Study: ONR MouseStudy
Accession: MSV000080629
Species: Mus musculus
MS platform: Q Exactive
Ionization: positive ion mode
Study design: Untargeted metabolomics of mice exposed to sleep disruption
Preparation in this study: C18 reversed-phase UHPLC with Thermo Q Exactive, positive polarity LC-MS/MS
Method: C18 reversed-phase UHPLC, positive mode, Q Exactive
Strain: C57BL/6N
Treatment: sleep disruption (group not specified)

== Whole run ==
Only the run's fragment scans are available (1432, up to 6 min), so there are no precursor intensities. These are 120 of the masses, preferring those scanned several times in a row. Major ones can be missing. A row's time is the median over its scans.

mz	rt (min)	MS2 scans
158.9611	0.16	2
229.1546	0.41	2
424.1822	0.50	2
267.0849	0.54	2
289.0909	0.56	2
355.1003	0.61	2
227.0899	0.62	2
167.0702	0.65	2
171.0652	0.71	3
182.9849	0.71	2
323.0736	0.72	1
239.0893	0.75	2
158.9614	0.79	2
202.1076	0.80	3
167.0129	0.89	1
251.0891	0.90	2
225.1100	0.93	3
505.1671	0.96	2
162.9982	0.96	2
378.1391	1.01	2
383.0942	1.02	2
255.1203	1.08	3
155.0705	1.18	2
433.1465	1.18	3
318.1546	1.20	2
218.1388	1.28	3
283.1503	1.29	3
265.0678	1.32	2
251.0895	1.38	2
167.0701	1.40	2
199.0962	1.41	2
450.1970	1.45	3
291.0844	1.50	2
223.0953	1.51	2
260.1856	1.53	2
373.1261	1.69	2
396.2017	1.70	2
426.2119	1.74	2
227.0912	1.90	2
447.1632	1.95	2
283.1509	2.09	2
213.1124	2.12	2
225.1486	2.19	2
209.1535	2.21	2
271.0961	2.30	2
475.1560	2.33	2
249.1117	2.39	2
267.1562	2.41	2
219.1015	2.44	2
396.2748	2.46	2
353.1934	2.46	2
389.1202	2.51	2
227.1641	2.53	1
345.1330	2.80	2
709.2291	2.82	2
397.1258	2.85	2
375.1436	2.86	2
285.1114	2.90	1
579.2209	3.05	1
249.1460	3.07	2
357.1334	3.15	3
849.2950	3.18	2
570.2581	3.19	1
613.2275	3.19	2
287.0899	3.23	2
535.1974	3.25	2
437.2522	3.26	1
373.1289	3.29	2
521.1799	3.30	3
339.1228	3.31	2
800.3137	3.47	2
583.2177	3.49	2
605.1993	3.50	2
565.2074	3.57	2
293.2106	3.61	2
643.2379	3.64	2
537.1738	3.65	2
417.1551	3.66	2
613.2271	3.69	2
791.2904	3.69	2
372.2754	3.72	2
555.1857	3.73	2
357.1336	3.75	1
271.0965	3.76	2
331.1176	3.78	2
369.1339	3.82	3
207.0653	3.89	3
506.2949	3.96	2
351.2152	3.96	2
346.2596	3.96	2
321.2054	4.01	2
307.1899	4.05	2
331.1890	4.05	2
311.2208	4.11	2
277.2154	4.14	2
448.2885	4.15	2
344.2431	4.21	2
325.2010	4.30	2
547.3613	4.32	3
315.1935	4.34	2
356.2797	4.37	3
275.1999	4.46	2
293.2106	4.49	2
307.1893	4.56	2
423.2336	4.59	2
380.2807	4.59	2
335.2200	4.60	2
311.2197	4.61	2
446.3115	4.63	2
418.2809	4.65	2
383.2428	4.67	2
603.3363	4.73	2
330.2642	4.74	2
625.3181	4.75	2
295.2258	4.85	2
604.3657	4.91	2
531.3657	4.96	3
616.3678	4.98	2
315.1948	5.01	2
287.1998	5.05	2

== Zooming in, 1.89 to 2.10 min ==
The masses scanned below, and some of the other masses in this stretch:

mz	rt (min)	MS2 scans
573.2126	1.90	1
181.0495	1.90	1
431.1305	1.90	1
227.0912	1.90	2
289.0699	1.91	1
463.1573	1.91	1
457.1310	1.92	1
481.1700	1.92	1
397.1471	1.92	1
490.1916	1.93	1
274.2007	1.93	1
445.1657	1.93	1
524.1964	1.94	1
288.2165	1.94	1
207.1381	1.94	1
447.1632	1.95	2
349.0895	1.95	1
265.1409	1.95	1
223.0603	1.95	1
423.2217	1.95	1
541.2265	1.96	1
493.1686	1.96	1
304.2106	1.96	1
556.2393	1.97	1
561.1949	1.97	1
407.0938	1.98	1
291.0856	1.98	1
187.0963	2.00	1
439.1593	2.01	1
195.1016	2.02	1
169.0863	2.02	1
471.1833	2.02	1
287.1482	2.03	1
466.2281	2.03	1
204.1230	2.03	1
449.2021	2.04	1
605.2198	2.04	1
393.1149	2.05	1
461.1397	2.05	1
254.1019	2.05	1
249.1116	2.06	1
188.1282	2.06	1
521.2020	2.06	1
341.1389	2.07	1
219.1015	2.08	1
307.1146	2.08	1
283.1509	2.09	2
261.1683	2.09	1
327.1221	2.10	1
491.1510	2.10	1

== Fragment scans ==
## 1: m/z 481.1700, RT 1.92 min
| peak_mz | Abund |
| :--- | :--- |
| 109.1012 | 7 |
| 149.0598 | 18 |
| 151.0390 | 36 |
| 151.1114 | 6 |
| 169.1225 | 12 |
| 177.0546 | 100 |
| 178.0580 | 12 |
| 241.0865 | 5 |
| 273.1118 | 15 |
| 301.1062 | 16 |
Likely formula C23H28O11 ([M+H]+, ion C23H29O11+). (p = 0.97).
Peak assignments:
m/z 301.1062 C17H17O5+
m/z 273.1118 C16H17O4+
m/z 241.0865 C15H13O3+
m/z 177.0546 C10H9O3+
m/z 169.1225 C10H17O2+
m/z 151.1114 C10H15O+
m/z 151.0390 C8H7O3+
m/z 149.0598 C9H9O2+
m/z 109.1012 C8H13+

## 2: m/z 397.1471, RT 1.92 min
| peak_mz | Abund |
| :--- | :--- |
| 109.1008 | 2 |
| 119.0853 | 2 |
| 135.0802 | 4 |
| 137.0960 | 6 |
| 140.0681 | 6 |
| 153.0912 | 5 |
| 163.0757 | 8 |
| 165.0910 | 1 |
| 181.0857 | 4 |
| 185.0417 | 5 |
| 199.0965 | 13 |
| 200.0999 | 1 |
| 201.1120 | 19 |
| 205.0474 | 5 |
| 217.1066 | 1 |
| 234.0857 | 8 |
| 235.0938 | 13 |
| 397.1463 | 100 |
Likely formula C17H26O9 ([M+Na]+, ion C17H26NaO9+). (p = 0.99).
Peak assignments:
m/z 397.1463 C17H26NaO9+ precursor
m/z 235.0938 C11H16NaO4+
m/z 234.0857 C11H15NaO4+•
m/z 217.1066 C10H17O5+
m/z 205.0474 C9H10NaO4+
m/z 201.1120 C10H17O4+
m/z 199.0965 C10H15O4+
m/z 185.0417 C6H10NaO5+
m/z 181.0857 C10H13O3+
m/z 165.0910 C10H13O2+
m/z 163.0757 C10H11O2+
m/z 153.0912 C9H13O2+
m/z 137.0960 C9H13O+
m/z 135.0802 C9H11O+
m/z 119.0853 C9H11+
m/z 109.1008 C8H13+

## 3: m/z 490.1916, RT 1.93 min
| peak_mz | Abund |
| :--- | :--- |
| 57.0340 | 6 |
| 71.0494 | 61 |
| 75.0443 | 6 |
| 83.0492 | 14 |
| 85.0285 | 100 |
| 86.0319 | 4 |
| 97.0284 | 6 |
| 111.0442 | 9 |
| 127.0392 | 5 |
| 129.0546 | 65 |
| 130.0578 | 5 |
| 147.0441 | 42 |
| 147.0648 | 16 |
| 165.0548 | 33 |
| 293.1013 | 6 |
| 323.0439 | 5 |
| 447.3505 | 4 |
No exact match. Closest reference: Glucopyranoside, 4-ethenylphenyl 6-O-(6-deoxy-alpha-L-mannopyranosyl)-, C=Cc1ccc(OC2OC(COC3OC(C)C(O)C(O)C3O)C(O)C(O)C2O)cc1 ([M+NH4]+ 446.2021), shifted by +43.9898 (+CO2). That gives C21H28O12 ([M+NH4]+). The scaffold is a hypothesis.
Peak assignments:
m/z 165.0548 C9H9O3+
m/z 147.0648 C6H11O4+
m/z 129.0546 C6H9O3+
m/z 127.0392 C6H7O3+
m/z 111.0442 C6H7O2+
m/z 97.0284 C5H5O2+
m/z 85.0285 C4H5O2+
m/z 83.0492 C5H7O+
m/z 75.0443 C3H7O2+
m/z 71.0494 C4H7O+
m/z 57.0340 C3H5O+

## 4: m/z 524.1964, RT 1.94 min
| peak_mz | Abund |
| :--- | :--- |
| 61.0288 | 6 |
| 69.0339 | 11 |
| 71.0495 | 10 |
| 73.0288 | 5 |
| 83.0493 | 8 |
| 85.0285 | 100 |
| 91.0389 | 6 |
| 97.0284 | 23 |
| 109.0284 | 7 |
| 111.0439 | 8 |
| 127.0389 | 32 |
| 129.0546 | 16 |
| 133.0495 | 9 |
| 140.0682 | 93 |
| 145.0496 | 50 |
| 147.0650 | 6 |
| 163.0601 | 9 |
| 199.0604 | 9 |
Likely formula C21H30O14 ([M+NH4]+, ion C21H34NO14+). (p = 0.95).
Peak assignments:
m/z 199.0604 C9H11O5+
m/z 163.0601 C6H11O5+
m/z 147.0650 C6H11O4+
m/z 145.0496 C6H9O4+
m/z 133.0495 C5H9O4+
m/z 129.0546 C6H9O3+
m/z 127.0389 C6H7O3+
m/z 111.0439 C6H7O2+
m/z 109.0284 C6H5O2+
m/z 97.0284 C5H5O2+
m/z 91.0389 C3H7O3+
m/z 85.0285 C4H5O2+
m/z 83.0493 C5H7O+
m/z 73.0288 C3H5O2+
m/z 71.0495 C4H7O+
m/z 69.0339 C4H5O+
m/z 61.0288 C2H5O2+

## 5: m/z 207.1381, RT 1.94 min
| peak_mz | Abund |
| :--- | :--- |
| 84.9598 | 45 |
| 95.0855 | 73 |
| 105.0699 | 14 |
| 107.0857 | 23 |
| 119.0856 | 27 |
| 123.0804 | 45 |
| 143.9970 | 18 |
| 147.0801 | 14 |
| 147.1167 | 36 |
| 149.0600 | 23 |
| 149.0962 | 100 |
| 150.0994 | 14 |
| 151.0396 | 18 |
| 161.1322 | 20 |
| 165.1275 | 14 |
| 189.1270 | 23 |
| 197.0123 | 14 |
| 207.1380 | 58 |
Composition C13H19O2+; not identified further. (p = 0.98).
Peak assignments:
m/z 207.1380 C13H19O2+ precursor
m/z 189.1270 C13H17O+
m/z 165.1275 C11H17O+
m/z 161.1322 C12H17+
m/z 149.0962 C10H13O+
m/z 149.0600 C9H9O2+
m/z 147.1167 C11H15+
m/z 147.0801 C10H11O+
m/z 123.0804 C8H11O+
m/z 119.0856 C9H11+
m/z 107.0857 C8H11+
m/z 105.0699 C8H9+
m/z 95.0855 C7H11+

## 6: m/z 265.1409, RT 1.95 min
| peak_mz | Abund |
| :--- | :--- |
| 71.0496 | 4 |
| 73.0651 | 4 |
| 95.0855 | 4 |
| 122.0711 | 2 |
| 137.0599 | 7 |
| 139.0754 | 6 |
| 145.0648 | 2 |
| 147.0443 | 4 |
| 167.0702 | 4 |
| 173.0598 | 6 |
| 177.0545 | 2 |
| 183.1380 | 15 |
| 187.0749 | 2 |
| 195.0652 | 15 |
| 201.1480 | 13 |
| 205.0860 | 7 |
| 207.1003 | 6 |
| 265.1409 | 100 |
Ion formula probably C13H22NaO4+. Another ion of the same compound would help confirm this. (p = 0.51).
Peak assignments:
m/z 265.1409 C13H22NaO4+ precursor
m/z 207.1003 C10H16NaO3+
m/z 201.1480 C11H21O3+
m/z 183.1380 C11H19O2+
m/z 167.0702 C9H11O3+
m/z 145.0648 C10H9O+
m/z 139.0754 C8H11O2+
m/z 137.0599 C8H9O2+
m/z 95.0855 C7H11+
m/z 73.0651 C4H9O+
m/z 71.0496 C4H7O+

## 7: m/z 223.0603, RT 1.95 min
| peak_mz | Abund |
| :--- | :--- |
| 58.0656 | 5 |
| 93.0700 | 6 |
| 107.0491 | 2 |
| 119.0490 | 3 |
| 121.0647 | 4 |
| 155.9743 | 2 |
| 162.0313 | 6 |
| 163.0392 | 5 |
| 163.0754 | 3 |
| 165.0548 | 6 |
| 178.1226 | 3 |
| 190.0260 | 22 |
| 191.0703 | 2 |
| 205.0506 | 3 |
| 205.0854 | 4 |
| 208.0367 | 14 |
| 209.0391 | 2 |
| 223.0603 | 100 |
[M+H]+ of C11H10O5; probably Isofraxidin, COc1cc2ccc(=O)oc2c(OC)c1O or a near isomer. (p = 0.81).
Ranked candidates for C11H10O5 [M+H]+:
Isofraxidin, COc1cc2ccc(=O)oc2c(OC)c1O, p=0.27
Fraxidin, COc1cc2ccc(=O)oc2c(O)c1OC, p=0.12
not listed, p=0.61
Peak assignments:
m/z 223.0603 C11H11O5+ precursor
m/z 208.0367 C10H8O5+•
m/z 205.0506 C11H9O4+
m/z 190.0260 C10H6O4+•
m/z 165.0548 C9H9O3+
m/z 163.0392 C9H7O3+
m/z 162.0313 C9H6O3+•
m/z 121.0647 C8H9O+
m/z 119.0490 C8H7O+
m/z 107.0491 C7H7O+
m/z 93.0700 C7H9+

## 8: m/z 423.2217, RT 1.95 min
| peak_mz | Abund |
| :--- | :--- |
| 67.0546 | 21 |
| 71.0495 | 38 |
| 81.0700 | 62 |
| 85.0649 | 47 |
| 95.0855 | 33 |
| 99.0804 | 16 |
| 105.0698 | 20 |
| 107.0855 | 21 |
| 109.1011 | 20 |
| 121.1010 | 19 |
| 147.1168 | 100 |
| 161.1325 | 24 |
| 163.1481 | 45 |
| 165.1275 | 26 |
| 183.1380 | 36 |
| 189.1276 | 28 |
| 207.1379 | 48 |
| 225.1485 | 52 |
Likely formula C19H34O10 ([M+H]+, ion C19H35O10+). (p = 0.76).
Peak assignments:
m/z 225.1485 C13H21O3+
m/z 207.1379 C13H19O2+
m/z 189.1276 C13H17O+
m/z 183.1380 C11H19O2+
m/z 165.1275 C11H17O+
m/z 163.1481 C12H19+
m/z 161.1325 C12H17+
m/z 147.1168 C11H15+
m/z 121.1010 C9H13+
m/z 109.1011 C8H13+
m/z 107.0855 C8H11+
m/z 105.0698 C8H9+
m/z 99.0804 C6H11O+
m/z 95.0855 C7H11+
m/z 85.0649 C5H9O+
m/z 81.0700 C6H9+
m/z 71.0495 C4H7O+
m/z 67.0546 C5H7+

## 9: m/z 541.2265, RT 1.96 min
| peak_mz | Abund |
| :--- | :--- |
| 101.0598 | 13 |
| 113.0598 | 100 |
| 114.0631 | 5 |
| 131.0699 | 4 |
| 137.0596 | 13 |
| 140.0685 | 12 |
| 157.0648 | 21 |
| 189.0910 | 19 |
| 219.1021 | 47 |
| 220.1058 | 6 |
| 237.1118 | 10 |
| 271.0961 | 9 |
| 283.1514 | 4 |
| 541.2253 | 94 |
Ion formula probably C26H37O12+. (p = 0.61).
Peak assignments:
m/z 541.2253 C26H37O12+ precursor
m/z 271.0961 C16H15O4+
m/z 237.1118 C13H17O4+
m/z 219.1021 C13H15O3+
m/z 189.0910 C12H13O2+
m/z 157.0648 C11H9O+
m/z 137.0596 C8H9O2+
m/z 131.0699 C6H11O3+
m/z 113.0598 C6H9O2+
m/z 101.0598 C5H9O2+

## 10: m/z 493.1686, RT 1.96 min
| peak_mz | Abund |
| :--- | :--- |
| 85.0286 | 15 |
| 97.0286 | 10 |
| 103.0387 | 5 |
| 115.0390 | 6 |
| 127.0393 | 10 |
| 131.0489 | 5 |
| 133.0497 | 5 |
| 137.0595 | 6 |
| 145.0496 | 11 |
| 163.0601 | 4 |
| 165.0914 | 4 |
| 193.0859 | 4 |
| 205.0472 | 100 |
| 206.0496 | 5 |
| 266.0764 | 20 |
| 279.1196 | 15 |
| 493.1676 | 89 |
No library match. Ranked ion formulas (unconfirmed): C22H30NaO11+ 0.26. Fragments with one fitting formula: 127.0393 C6H7O3+, 115.0390 C5H7O3+, 97.0286 C5H5O2+, 85.0286 C4H5O2+.

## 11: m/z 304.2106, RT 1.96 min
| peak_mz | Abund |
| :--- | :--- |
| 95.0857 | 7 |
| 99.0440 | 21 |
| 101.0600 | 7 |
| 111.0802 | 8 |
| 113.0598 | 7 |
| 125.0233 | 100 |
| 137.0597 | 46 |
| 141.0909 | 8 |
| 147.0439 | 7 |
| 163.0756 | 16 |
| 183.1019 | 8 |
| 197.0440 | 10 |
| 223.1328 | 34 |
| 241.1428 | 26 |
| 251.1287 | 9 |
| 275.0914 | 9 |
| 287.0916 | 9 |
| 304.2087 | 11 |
Likely formula C15H26O5 ([M+NH4]+, ion C15H30NO5+). This scan alone may not settle the call. (p = 0.83).
Peak assignments:
m/z 304.2087 C15H30NO5+ precursor
m/z 241.1428 C13H21O4+
m/z 223.1328 C13H19O3+
m/z 163.0756 C10H11O2+
m/z 147.0439 C9H7O2+
m/z 141.0909 C8H13O2+
m/z 137.0597 C8H9O2+
m/z 125.0233 C6H5O3+
m/z 113.0598 C6H9O2+
m/z 111.0802 C7H11O+
m/z 101.0600 C5H9O2+
m/z 99.0440 C5H7O2+
m/z 95.0857 C7H11+

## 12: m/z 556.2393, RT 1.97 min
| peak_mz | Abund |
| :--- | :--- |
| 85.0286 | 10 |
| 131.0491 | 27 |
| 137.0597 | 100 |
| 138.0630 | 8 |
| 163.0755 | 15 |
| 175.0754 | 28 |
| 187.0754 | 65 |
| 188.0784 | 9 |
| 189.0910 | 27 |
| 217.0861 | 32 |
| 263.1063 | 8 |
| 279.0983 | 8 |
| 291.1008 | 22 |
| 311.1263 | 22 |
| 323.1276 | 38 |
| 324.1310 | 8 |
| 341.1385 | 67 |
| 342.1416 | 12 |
COc1cc(C(O)C2COC(c3ccc(OC4OC(CO)C(O)C(O)C4O)c(OC)c3)C2CO)ccc1O or a close isomer (C26H34O12, [M+NH4]+). (p = 0.92).
Ranked candidates for C26H34O12 [M+NH4]+:
olivil 4-O-glucopyranoside, COc1cc(CC2(O)COC(c3ccc(OC4OC(CO)C(O)C(O)C4O)c(OC)c3)C2CO)ccc1O, p=0.08
COc1cc(C(O)C2COC(c3ccc(OC4OC(CO)C(O)C(O)C4O)c(OC)c3)C2CO)ccc1O, p=0.08
Olivil 4'-O-glucoside, COc1cc(C2OCC(O)(Cc3ccc(OC4OC(CO)C(O)C(O)C4O)c(OC)c3)C2CO)ccc1O, p=0.06
COc1cc2c(cc1O)CC(O)(CO)C(CO)C2c1ccc(OC2OC(CO)C(O)C(O)C2O)c(OC)c1, p=0.05
Tanegoside (Not validated), COc1cc(C2OCC(C(OC3OC(CO)C(O)C(O)C3O)c3ccc(O)c(OC)c3)C2CO)ccc1O, p=0.04
not listed, p=0.69
Peak assignments:
m/z 291.1008 C19H15O3+
m/z 263.1063 C18H15O2+
m/z 217.0861 C13H13O3+
m/z 189.0910 C12H13O2+
m/z 187.0754 C12H11O2+
m/z 175.0754 C11H11O2+
m/z 163.0755 C10H11O2+
m/z 137.0597 C8H9O2+
m/z 131.0491 C9H7O+
m/z 85.0286 C4H5O2+

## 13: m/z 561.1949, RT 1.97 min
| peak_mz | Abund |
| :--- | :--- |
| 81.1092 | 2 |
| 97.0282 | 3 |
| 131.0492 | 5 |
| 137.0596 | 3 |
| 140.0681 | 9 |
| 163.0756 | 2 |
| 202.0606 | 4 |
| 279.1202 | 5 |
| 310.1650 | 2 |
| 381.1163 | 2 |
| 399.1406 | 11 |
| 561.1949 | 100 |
Appears at about the same time as scan 12, and together they fit one molecule, C26H34O12, as [M+NH4]+ there and [M+Na]+ here. That would make the ion C26H34NaO12+.
Ranked candidates for C26H34O12 [M+Na]+:
CC=C1C(OC2OC(CO)C(O)C(O)C2O)CC=C(C(=O)OC)C1CC(=O)OCCc1ccc(O)c(O)c1, p=0.20
not listed, p=0.80
Peak assignments:
m/z 561.1949 C26H34NaO12+ precursor
m/z 399.1406 C20H24NaO7+
m/z 279.1202 C13H20NaO5+
m/z 202.0606 C10H11NaO3+•
m/z 163.0756 C10H11O2+
m/z 137.0596 C8H9O2+
m/z 131.0492 C9H7O+
m/z 97.0282 C5H5O2+

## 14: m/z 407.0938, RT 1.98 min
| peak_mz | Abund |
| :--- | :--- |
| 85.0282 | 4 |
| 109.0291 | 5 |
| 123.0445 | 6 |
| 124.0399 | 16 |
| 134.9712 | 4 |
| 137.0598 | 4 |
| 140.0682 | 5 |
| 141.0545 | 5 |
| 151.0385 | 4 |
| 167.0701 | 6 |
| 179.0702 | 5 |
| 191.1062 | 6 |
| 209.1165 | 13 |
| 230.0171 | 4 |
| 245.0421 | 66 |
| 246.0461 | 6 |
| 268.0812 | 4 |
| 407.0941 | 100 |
Ion formula probably C17H20NaO10+. Another ion of the same compound would help confirm this. (p = 0.78).
Peak assignments:
m/z 407.0941 C17H20NaO10+ precursor
m/z 245.0421 C11H10NaO5+
m/z 209.1165 C12H17O3+
m/z 191.1062 C12H15O2+
m/z 179.0702 C10H11O3+
m/z 167.0701 C9H11O3+
m/z 151.0385 C8H7O3+
m/z 141.0545 C7H9O3+
m/z 137.0598 C8H9O2+
m/z 123.0445 C7H7O2+
m/z 109.0291 C6H5O2+
m/z 85.0282 C4H5O2+

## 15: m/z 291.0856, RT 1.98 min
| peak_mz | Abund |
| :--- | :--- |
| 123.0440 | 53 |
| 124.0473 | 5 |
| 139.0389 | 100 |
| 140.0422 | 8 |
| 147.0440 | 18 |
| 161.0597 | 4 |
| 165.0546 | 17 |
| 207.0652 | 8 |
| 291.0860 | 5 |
epicatechin, C15H14O6, [M+H]+, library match (level 2). SMILES Oc1cc(O)c2c(c1)OC(c1ccc(O)c(O)c1)C(O)C2 Ambiguous: 3`,4,4`,5,7-Pentahydroxyflavan (Oc1cc(O)c2c(c1)OC(c1ccc(O)c(O)c1)CC2O) fits too.
Peak assignments:
m/z 291.0860 C15H15O6+ precursor
m/z 207.0652 C11H11O4+
m/z 165.0546 C9H9O3+
m/z 161.0597 C10H9O2+
m/z 147.0440 C9H7O2+
m/z 139.0389 C7H7O3+
m/z 123.0440 C7H7O2+

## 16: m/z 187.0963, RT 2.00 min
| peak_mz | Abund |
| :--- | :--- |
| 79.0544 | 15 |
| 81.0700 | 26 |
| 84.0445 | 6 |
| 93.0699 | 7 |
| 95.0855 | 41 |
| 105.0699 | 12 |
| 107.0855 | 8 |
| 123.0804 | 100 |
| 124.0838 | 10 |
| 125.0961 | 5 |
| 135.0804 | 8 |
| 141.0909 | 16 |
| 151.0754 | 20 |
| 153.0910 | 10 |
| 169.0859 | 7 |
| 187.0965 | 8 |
Composition C9H15O4+; not identified further. (p = 1.00).
Peak assignments:
m/z 187.0965 C9H15O4+ precursor
m/z 169.0859 C9H13O3+
m/z 151.0754 C9H11O2+
m/z 141.0909 C8H13O2+
m/z 125.0961 C8H13O+
m/z 123.0804 C8H11O+
m/z 107.0855 C8H11+
m/z 105.0699 C8H9+
m/z 95.0855 C7H11+
m/z 93.0699 C7H9+
m/z 81.0700 C6H9+
m/z 79.0544 C6H7+

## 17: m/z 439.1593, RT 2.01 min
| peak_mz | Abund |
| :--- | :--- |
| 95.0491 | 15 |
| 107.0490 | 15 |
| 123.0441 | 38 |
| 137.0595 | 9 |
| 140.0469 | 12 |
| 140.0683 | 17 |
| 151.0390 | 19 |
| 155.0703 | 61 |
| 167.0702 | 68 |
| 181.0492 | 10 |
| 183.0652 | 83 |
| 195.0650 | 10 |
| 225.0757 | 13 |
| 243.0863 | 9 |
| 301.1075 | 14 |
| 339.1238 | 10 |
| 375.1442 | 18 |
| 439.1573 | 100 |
Likely formula C21H26O10 ([M+H]+, ion C21H27O10+). (p = 0.93).
Ranked candidates for C21H26O10 [M+H]+:
COc1cc(C(O)C(CO)Oc2c(OC)cc(C(=O)CO)cc2OC)cc(OC)c1O (in silico), p=0.19
not listed, p=0.81
Peak assignments:
m/z 439.1573 C21H27O10+ precursor
m/z 375.1442 C20H23O7+
m/z 339.1238 C20H19O5+
m/z 301.1075 C17H17O5+
m/z 243.0863 C11H15O6+
m/z 225.0757 C11H13O5+
m/z 195.0650 C10H11O4+
m/z 183.0652 C9H11O4+
m/z 181.0492 C9H9O4+
m/z 167.0702 C9H11O3+
m/z 155.0703 C8H11O3+
m/z 151.0390 C8H7O3+
m/z 140.0469 C7H8O3+•
m/z 137.0595 C8H9O2+
m/z 123.0441 C7H7O2+
m/z 107.0490 C7H7O+
m/z 95.0491 C6H7O+

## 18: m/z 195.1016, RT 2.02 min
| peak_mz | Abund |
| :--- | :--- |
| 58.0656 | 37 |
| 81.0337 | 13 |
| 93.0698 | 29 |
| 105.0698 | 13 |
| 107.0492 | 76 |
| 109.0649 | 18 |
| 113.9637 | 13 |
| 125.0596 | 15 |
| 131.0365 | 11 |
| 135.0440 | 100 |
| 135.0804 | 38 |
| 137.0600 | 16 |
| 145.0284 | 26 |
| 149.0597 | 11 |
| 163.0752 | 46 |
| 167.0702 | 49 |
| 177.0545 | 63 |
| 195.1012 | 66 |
Composition C11H15O3+; not identified further. (p = 1.00).
Peak assignments:
m/z 195.1012 C11H15O3+ precursor
m/z 167.0702 C9H11O3+
m/z 163.0752 C10H11O2+
m/z 149.0597 C9H9O2+
m/z 137.0600 C8H9O2+
m/z 135.0804 C9H11O+
m/z 135.0440 C8H7O2+
m/z 125.0596 C7H9O2+
m/z 109.0649 C7H9O+
m/z 107.0492 C7H7O+
m/z 105.0698 C8H9+
m/z 93.0698 C7H9+
m/z 81.0337 C5H5O+

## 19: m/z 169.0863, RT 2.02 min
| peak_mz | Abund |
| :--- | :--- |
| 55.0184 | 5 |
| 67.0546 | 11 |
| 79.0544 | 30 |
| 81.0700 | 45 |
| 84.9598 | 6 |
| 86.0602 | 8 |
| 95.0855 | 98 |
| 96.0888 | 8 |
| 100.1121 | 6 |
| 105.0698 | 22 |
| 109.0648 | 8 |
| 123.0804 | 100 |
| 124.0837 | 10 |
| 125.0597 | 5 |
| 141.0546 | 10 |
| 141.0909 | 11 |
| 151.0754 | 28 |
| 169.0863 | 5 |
Composition C9H13O3+; not identified further. (p = 1.00).
Peak assignments:
m/z 169.0863 C9H13O3+ precursor
m/z 151.0754 C9H11O2+
m/z 141.0909 C8H13O2+
m/z 141.0546 C7H9O3+
m/z 125.0597 C7H9O2+
m/z 123.0804 C8H11O+
m/z 109.0648 C7H9O+
m/z 105.0698 C8H9+
m/z 95.0855 C7H11+
m/z 81.0700 C6H9+
m/z 79.0544 C6H7+
m/z 67.0546 C5H7+
m/z 55.0184 C3H3O+

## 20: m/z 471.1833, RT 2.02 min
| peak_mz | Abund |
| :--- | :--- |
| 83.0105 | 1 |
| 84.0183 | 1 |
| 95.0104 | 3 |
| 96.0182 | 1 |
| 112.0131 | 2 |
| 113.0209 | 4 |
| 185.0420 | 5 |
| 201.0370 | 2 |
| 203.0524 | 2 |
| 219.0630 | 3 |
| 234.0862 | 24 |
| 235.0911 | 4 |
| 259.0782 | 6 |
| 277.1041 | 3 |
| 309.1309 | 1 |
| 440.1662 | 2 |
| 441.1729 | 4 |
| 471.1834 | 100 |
Likely formula C20H32O11 ([M+Na]+, ion C20H32NaO11+). (p = 1.00).
Ranked candidates for C20H32O11 [M+Na]+:
COc1cc(CCCO)cc(OC)c1OC(CO)COC1OC(CO)C(O)C(O)C1O (in silico), p=0.19
COc1cc(OC(CO)COC2OC(CO)C(O)C(O)C2O)c(OC)cc1CCCO, p=0.13
not listed, p=0.68
Peak assignments:
m/z 471.1834 C20H32NaO11+ precursor
m/z 441.1729 C19H30NaO10+
m/z 309.1309 C14H22NaO6+
m/z 277.1041 C13H18NaO5+
m/z 259.0782 C9H16NaO7+
m/z 234.0862 C11H15NaO4+•
m/z 219.0630 C10H12NaO4+
m/z 203.0524 C6H12NaO6+
m/z 201.0370 C6H10NaO6+
m/z 185.0420 C6H10NaO5+
m/z 113.0209 C3H6NaO3+
m/z 95.0104 C3H4NaO2+
m/z 83.0105 C2H4NaO2+

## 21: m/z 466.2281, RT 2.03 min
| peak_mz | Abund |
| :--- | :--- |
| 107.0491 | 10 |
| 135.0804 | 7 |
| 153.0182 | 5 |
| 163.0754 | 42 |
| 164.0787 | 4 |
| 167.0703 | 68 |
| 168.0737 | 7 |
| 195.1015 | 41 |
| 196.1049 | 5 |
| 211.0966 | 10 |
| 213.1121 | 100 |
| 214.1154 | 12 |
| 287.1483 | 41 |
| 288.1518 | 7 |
Comes out with scan 20, and the two masses fit one molecule, C20H32O11, as [M+Na]+ there and [M+NH4]+ here. That would make the ion C20H36NO11+.
Ranked candidates for C20H32O11 [M+NH4]+:
COc1cc(CCCO)cc(OC)c1OC(CO)COC1OC(CO)C(O)C(O)C1O (in silico), p=0.14
COc1cc(OC(CO)COC2OC(CO)C(O)C(O)C2O)c(OC)cc1CCCO, p=0.06
not listed, p=0.80
Peak assignments:
m/z 287.1483 C14H23O6+
m/z 213.1121 C11H17O4+
m/z 211.0966 C11H15O4+
m/z 195.1015 C11H15O3+
m/z 167.0703 C9H11O3+
m/z 163.0754 C10H11O2+
m/z 153.0182 C7H5O4+
m/z 135.0804 C9H11O+
m/z 107.0491 C7H7O+

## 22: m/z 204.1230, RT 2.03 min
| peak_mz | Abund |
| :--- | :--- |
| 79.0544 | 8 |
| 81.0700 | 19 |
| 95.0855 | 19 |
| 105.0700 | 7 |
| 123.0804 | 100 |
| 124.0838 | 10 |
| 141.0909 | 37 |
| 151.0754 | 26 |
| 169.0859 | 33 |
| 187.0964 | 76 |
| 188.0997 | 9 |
Composition C9H18NO4+; not identified further. (p = 1.00).
Peak assignments:
m/z 187.0964 C9H15O4+
m/z 169.0859 C9H13O3+
m/z 151.0754 C9H11O2+
m/z 141.0909 C8H13O2+
m/z 123.0804 C8H11O+
m/z 105.0700 C8H9+
m/z 95.0855 C7H11+
m/z 81.0700 C6H9+
m/z 79.0544 C6H7+

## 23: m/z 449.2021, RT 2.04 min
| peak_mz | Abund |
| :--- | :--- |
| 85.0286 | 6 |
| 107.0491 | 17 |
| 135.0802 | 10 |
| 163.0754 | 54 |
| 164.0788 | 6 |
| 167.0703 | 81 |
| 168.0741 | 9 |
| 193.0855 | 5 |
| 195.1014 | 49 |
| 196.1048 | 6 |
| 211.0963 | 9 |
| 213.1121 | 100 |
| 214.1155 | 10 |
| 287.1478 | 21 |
Appears at about the same time as scan 20, and the two masses fit one molecule, C20H32O11, as [M+Na]+ there and [M+H]+ here. So this ion is probably C20H33O11+.
Ranked candidates for C20H32O11 [M+H]+:
COc1cc(CCCO)cc(OC)c1OC(CO)COC1OC(CO)C(O)C(O)C1O (in silico), p=0.08
COc1cc(OC(CO)COC2OC(CO)C(O)C(O)C2O)c(OC)cc1CCCO, p=0.04
not listed, p=0.88
Peak assignments:
m/z 287.1478 C14H23O6+
m/z 213.1121 C11H17O4+
m/z 211.0963 C11H15O4+
m/z 195.1014 C11H15O3+
m/z 193.0855 C11H13O3+
m/z 167.0703 C9H11O3+
m/z 163.0754 C10H11O2+
m/z 135.0802 C9H11O+
m/z 107.0491 C7H7O+
m/z 85.0286 C4H5O2+

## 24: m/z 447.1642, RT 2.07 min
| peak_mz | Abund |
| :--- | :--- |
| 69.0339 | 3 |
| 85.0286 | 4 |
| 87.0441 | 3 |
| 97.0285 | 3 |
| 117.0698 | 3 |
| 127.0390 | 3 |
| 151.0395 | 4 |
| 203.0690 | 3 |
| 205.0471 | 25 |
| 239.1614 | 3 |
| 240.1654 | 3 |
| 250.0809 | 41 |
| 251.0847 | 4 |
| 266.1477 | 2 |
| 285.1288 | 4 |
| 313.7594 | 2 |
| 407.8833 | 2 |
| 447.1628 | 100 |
Likely formula C21H28O9 ([M+Na]+, ion C21H28NaO9+). (p = 0.90).
Ranked candidates for C21H28O9 [M+Na]+:
COc1cc(C(O)C(CO)Oc2c(OC)cc(CC(O)CO)cc2OC)ccc1O, p=0.46
COc1cc(C(O)C(CO)Oc2c(OC)cc(C(C)O)cc2OC)cc(OC)c1O, p=0.08
not listed, p=0.46
Peak assignments:
m/z 447.1628 C21H28NaO9+ precursor
m/z 250.0809 C11H15NaO5+•
m/z 205.0471 C9H10NaO4+
m/z 151.0395 C8H7O3+
m/z 127.0390 C6H7O3+
m/z 117.0698 C9H9+
m/z 97.0285 C5H5O2+
m/z 87.0441 C4H7O2+
m/z 85.0286 C4H5O2+
m/z 69.0339 C4H5O+

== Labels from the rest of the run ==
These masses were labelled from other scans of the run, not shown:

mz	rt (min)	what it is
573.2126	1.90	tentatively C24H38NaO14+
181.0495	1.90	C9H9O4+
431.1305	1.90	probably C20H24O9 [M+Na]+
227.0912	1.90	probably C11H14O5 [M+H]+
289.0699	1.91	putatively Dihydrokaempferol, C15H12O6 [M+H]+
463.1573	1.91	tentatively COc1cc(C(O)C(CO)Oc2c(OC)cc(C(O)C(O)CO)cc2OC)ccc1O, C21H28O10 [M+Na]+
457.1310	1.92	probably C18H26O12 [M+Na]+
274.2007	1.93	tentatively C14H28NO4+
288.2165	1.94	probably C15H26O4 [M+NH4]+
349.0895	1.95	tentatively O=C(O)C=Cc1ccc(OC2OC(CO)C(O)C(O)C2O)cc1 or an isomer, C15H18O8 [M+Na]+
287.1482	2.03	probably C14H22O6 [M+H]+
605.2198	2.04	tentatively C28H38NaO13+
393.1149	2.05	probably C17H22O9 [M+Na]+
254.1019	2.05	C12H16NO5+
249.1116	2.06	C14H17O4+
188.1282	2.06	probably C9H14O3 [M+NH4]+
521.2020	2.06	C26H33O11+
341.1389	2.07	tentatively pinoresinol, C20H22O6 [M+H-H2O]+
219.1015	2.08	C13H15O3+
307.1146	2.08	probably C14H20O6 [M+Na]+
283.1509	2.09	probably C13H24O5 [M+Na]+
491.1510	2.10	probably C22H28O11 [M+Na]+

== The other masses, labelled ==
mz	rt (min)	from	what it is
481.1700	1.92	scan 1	probably C23H28O11 [M+H]+
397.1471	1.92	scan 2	probably C17H26O9 [M+Na]+
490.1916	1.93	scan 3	probably C21H28O12 [M+NH4]+
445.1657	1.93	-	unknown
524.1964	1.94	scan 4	probably C21H30O14 [M+NH4]+
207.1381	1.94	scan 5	C13H19O2+
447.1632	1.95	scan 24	probably C21H28O9 [M+Na]+
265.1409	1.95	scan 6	tentatively C13H22NaO4+
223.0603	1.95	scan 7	likely Isofraxidin or an isomer, C11H10O5 [M+H]+
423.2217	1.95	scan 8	probably C19H34O10 [M+H]+
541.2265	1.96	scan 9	tentatively C26H37O12+
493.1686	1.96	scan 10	unknown
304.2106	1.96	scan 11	probably C15H26O5 [M+NH4]+
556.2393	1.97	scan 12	COc1cc(C(O)C2COC(c3ccc(OC4OC(CO)C(O)C(O)C4O)c(OC)c3)C2CO)ccc1O or an isomer, C26H34O12 [M+NH4]+
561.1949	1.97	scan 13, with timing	probably [M+Na]+ of the molecule that gives 556.2393 (C26H34O12)
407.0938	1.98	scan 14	tentatively C17H20NaO10+
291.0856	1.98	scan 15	putatively epicatechin or an isomer, C15H14O6 [M+H]+
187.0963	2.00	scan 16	C9H15O4+
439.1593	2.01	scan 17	probably C21H26O10 [M+H]+
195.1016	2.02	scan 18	C11H15O3+
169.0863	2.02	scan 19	C9H13O3+
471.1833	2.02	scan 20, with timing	probably [M+Na]+ of the molecule that gives 449.2021 (C20H32O11)
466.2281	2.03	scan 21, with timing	probably [M+NH4]+ of the molecule that gives 449.2021 (C20H32O11)
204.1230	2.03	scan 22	C9H18NO4+
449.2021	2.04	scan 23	probably C20H32O11 [M+H]+
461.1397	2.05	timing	probably [M+Na]+ of the molecule that gives 439.1593 (C21H26O10)
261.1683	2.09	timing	probably [M+H]+ of the molecule that gives 283.1509 (C13H24O5)
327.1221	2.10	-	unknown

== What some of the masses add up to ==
- At 1.97 min, 2 masses probably come from one molecule, COc1cc(C(O)C2COC(c3ccc(OC4OC(CO)C(O)C(O)C4O)c(OC)c3)C2CO)ccc1O or an isomer (C26H34O12): 556.2393 [M+NH4]+ and 561.1949 [M+Na]+.
- At 2.01 min, 2 masses probably come from one molecule, C21H26O10: 439.1593 [M+H]+ and 461.1397 [M+Na]+.
- At 2.04 min, 3 masses probably come from one molecule, C20H32O11: 449.2021 [M+H]+, 471.1833 [M+Na]+ and 466.2281 [M+NH4]+.
- At 2.09 min, 2 masses probably come from one molecule, C13H24O5: 283.1509 [M+Na]+ and 261.1683 [M+H]+.